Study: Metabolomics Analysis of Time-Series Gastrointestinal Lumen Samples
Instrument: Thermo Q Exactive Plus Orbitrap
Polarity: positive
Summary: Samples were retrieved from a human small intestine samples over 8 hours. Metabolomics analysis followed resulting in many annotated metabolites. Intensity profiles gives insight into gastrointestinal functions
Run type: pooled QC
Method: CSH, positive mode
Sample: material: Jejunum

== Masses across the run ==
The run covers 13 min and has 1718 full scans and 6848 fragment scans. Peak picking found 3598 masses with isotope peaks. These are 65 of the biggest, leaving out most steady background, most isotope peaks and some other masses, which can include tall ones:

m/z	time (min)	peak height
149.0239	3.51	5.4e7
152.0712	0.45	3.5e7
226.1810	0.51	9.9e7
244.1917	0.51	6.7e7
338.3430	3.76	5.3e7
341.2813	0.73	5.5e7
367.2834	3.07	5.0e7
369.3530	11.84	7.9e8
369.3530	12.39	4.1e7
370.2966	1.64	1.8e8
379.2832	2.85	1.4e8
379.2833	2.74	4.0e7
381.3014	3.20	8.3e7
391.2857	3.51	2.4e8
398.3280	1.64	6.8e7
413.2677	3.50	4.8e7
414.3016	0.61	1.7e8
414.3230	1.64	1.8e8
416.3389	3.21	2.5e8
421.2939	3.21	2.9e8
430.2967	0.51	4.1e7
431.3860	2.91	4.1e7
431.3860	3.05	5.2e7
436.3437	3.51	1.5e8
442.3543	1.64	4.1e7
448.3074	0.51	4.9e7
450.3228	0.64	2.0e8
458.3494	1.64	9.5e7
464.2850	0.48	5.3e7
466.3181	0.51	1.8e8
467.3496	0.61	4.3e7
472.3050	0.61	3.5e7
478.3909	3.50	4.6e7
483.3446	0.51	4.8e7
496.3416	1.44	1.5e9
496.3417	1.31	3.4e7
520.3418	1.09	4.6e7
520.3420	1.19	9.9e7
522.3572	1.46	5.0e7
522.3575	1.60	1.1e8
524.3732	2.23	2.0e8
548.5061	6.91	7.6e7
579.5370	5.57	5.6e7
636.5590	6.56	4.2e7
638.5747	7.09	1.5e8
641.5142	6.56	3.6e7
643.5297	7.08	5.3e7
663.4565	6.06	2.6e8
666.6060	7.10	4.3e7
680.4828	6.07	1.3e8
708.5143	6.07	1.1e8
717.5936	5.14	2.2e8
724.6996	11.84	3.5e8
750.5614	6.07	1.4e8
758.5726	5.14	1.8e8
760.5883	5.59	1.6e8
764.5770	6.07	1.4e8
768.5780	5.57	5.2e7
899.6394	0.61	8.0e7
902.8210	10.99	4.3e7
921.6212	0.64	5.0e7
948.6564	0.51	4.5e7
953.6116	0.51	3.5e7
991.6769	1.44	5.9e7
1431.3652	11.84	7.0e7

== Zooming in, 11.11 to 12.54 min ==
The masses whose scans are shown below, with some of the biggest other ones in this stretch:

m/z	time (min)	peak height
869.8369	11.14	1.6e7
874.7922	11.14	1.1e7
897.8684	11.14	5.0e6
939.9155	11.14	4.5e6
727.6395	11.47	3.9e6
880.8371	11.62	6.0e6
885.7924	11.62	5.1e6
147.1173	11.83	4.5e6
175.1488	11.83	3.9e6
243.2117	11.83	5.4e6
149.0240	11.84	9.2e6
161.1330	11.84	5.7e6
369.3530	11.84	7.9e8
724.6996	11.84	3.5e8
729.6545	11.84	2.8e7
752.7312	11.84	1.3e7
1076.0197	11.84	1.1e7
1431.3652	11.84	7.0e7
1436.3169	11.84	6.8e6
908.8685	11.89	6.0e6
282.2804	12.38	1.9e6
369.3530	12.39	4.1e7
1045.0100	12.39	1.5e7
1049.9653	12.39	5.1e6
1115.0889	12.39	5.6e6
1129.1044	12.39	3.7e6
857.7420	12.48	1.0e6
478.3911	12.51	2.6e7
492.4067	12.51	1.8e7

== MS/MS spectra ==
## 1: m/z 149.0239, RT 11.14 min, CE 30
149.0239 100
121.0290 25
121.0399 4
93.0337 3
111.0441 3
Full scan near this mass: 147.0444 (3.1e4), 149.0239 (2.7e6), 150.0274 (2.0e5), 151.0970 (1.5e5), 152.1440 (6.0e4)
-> Ion formula C8H5O3+; adduct and structure open. Possibly formed in the source.
Peak formulas, by exact mass:
- m/z 149.0239 C8H5O3+ precursor
- m/z 121.0290 C7H5O2+ loss of CO
- m/z 93.0337 C6H5O+ loss of C2O2

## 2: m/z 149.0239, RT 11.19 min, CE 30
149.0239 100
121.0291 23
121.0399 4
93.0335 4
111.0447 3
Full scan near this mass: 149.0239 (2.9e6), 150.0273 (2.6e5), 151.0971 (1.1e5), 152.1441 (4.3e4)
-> Ion formula C8H5O3+; adduct and structure open. Possibly formed in the source.
Peak formulas, by exact mass:
- m/z 149.0239 C8H5O3+ precursor
- m/z 121.0291 C7H5O2+ loss of CO
- m/z 93.0335 C6H5O+ loss of C2O2

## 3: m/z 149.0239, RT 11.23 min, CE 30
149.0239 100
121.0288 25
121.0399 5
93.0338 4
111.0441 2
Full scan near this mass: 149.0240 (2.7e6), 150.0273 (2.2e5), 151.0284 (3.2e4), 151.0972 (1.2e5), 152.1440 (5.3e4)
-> Ion formula C8H5O3+; adduct and structure open. Possibly formed in the source.
Peak formulas, by exact mass:
- m/z 149.0239 C8H5O3+ precursor
- m/z 121.0288 C7H5O2+ loss of CO
- m/z 93.0338 C6H5O+ loss of C2O2

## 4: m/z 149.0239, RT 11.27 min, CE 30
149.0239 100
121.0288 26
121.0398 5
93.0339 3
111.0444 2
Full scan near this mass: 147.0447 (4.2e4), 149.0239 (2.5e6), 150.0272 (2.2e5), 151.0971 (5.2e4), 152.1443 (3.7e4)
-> Ion formula C8H5O3+; adduct and structure open. Possibly formed in the source.
Peak formulas, by exact mass:
- m/z 149.0239 C8H5O3+ precursor
- m/z 121.0288 C7H5O2+ loss of CO
- m/z 93.0339 C6H5O+ loss of C2O2

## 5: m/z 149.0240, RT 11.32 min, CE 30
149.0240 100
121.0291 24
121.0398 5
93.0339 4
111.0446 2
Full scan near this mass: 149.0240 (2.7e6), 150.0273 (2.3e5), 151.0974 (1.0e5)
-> Ion formula C8H5O3+; adduct and structure open. Possibly formed in the source.
Peak formulas, by exact mass:
- m/z 149.0240 C8H5O3+ precursor
- m/z 121.0291 C7H5O2+ loss of CO
- m/z 93.0339 C6H5O+ loss of C2O2

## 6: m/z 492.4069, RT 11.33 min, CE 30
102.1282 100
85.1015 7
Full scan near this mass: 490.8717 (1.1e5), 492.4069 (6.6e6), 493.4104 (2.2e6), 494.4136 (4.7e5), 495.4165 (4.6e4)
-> Best ion formula, uncertain: C30H54NO4+.
Peak formulas, by exact mass:
- m/z 102.1282 C6H16N+
- m/z 85.1015 C6H13+

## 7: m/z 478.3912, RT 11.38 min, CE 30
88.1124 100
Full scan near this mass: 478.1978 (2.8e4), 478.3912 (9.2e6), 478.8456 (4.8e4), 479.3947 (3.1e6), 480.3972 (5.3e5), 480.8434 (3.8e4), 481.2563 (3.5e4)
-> Best ion formula, uncertain: C29H52NO4+.
Peak formulas, by exact mass:
- m/z 88.1124 C5H14N+

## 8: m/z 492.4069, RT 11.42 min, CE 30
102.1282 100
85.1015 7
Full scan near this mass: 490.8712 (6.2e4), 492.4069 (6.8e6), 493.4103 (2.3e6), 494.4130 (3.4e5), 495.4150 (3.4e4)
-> Best ion formula, uncertain: C30H54NO4+.
Peak formulas, by exact mass:
- m/z 102.1282 C6H16N+
- m/z 85.1015 C6H13+

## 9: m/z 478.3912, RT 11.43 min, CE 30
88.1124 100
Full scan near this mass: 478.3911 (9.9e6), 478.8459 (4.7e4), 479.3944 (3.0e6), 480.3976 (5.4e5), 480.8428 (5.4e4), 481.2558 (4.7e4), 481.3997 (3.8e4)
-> Best ion formula, uncertain: C29H52NO4+.
Peak formulas, by exact mass:
- m/z 88.1124 C5H14N+

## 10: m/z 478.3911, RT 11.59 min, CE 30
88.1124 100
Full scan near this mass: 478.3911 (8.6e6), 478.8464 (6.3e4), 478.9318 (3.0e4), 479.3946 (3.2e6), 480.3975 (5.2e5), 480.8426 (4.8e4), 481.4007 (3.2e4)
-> Best ion formula, uncertain: C29H52NO4+.
Peak formulas, by exact mass:
- m/z 88.1124 C5H14N+

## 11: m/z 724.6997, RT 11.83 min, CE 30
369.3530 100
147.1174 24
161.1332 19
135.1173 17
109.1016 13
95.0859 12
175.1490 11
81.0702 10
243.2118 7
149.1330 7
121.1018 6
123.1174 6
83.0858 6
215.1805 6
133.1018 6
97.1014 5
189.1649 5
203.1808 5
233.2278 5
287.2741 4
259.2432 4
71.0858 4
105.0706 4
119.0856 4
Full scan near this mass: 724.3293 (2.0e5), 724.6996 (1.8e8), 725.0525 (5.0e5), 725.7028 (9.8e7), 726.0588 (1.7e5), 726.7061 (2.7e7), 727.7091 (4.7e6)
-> Lipid: CE 22:1 (C49H86O2, [M+NH4]+).
Peak formulas, by exact mass:
- m/z 369.3530 C27H45+
- m/z 287.2741 C21H35+
- m/z 259.2432 C19H31+
- m/z 243.2118 C18H27+
- m/z 233.2278 C17H29+
- m/z 215.1805 C16H23+
- m/z 203.1808 C15H23+
- m/z 189.1649 C14H21+
- m/z 175.1490 C13H19+
- m/z 161.1332 C12H17+
- m/z 149.1330 C11H17+
- m/z 147.1174 C11H15+
- m/z 135.1173 C10H15+
- m/z 133.1018 C10H13+
- m/z 123.1174 C9H15+
- m/z 121.1018 C9H13+
- m/z 119.0856 C9H11+
- m/z 109.1016 C8H13+
- m/z 105.0706 C8H9+
- m/z 97.1014 C7H13+
- m/z 95.0859 C7H11+
- m/z 83.0858 C6H11+
- m/z 81.0702 C6H9+
- m/z 71.0858 C5H11+

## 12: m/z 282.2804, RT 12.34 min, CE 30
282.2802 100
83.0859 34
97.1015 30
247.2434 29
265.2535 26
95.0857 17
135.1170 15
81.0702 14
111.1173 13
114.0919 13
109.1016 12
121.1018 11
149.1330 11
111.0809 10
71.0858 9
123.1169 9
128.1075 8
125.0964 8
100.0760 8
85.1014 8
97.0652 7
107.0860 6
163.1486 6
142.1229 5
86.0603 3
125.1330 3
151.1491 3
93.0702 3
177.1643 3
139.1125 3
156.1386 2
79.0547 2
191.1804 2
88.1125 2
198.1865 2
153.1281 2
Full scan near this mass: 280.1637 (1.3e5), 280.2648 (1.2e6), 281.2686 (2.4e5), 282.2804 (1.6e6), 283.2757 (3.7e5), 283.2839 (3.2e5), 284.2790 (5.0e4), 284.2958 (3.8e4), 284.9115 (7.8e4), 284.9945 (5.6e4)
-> [M+H]+ of FA 18:1 amide, C18H35NO; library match, given at the level the spectrum supports.
Peak formulas, by exact mass:
- m/z 282.2802 C18H36NO+ precursor
- m/z 265.2535 C18H33O+ loss of NH3
- m/z 247.2434 C18H31+ loss of H2O + NH3
- m/z 198.1865 C12H24NO+ loss of C6H12
- m/z 156.1386 C9H18NO+ loss of C9H18
- m/z 153.1281 C10H17O+ loss of C8H19N
- m/z 151.1491 C11H19+ loss of C7H17NO
- m/z 149.1330 C11H17+
- m/z 142.1229 C8H16NO+ loss of C10H20
- m/z 139.1125 C9H15O+ loss of C9H21N
- m/z 135.1170 C10H15+
- m/z 128.1075 C7H14NO+ loss of C11H22
- m/z 125.1330 C9H17+ loss of C9H19NO
- m/z 125.0964 C8H13O+ loss of C10H23N
- m/z 123.1169 C9H15+ loss of C9H21NO
- m/z 121.1018 C9H13+
- m/z 114.0919 C6H12NO+ loss of C12H24
- m/z 111.1173 C8H15+ loss of C10H21NO
- m/z 111.0809 C7H11O+ loss of C11H25N
- m/z 109.1016 C8H13+ loss of C10H23NO
- m/z 107.0860 C8H11+
- m/z 100.0760 C5H10NO+ loss of C13H26
- m/z 97.1015 C7H13+ loss of C11H23NO
- m/z 97.0652 C6H9O+ loss of C12H27N
- m/z 95.0857 C7H11+ loss of C11H25NO
- m/z 93.0702 C7H9+
- m/z 86.0603 C4H8NO+ loss of C14H28
- m/z 85.1014 C6H13+ loss of C12H23NO
- m/z 83.0859 C6H11+ loss of C12H25NO
- m/z 81.0702 C6H9+

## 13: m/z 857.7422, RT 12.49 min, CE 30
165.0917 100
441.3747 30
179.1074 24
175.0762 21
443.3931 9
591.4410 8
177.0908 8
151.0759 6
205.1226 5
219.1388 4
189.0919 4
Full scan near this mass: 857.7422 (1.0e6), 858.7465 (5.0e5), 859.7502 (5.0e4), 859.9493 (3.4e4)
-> By mass alone: 165.0917 C10H13O2+, 151.0759 C9H11O2+.

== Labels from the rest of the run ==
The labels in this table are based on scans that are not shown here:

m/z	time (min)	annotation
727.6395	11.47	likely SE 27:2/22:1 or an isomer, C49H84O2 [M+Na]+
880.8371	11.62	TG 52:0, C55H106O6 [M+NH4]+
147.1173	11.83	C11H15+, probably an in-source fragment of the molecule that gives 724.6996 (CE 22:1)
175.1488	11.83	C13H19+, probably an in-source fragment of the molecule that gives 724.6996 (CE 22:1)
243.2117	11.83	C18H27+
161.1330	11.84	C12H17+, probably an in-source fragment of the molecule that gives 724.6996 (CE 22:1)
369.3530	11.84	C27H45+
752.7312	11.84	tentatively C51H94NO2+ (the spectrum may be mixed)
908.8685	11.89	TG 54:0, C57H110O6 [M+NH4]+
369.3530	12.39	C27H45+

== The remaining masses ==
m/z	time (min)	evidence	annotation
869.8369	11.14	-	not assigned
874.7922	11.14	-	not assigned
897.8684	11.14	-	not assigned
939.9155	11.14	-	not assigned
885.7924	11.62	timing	probably [M+Na]+ of the molecule that gives 880.8371 (TG 52:0)
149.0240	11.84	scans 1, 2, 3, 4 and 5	C8H5O3+
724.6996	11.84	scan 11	CE 22:1, C49H86O2 [M+NH4]+
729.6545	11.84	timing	probably [M+Na]+ of the molecule that gives 724.6996 (CE 22:1)
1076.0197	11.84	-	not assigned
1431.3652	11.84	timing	probably [2M+NH4]+ of the molecule that gives 724.6996 (CE 22:1)
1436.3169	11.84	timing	probably [2M+Na]+ of the molecule that gives 724.6996 (CE 22:1)
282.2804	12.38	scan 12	putatively FA 18:1 amide, C18H35NO [M+H]+, usually a lab contaminant
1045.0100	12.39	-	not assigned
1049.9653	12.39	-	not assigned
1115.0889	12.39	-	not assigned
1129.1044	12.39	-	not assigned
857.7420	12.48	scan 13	not assigned
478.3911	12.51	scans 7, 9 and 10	tentatively C29H52NO4+
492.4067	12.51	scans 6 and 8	tentatively C30H54NO4+

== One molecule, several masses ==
- At 11.62 min, 2 masses probably come from one molecule, TG 52:0 (C55H106O6): 880.8371 [M+NH4]+ and 885.7924 [M+Na]+.
- At 11.84 min, 7 masses probably come from one molecule, CE 22:1 (C49H86O2): 724.6996 [M+NH4]+, 729.6545 [M+Na]+, 1436.3169 [2M+Na]+, 1431.3652 [2M+NH4]+, 147.1173 fragment, 161.1330 fragment and 175.1488 fragment.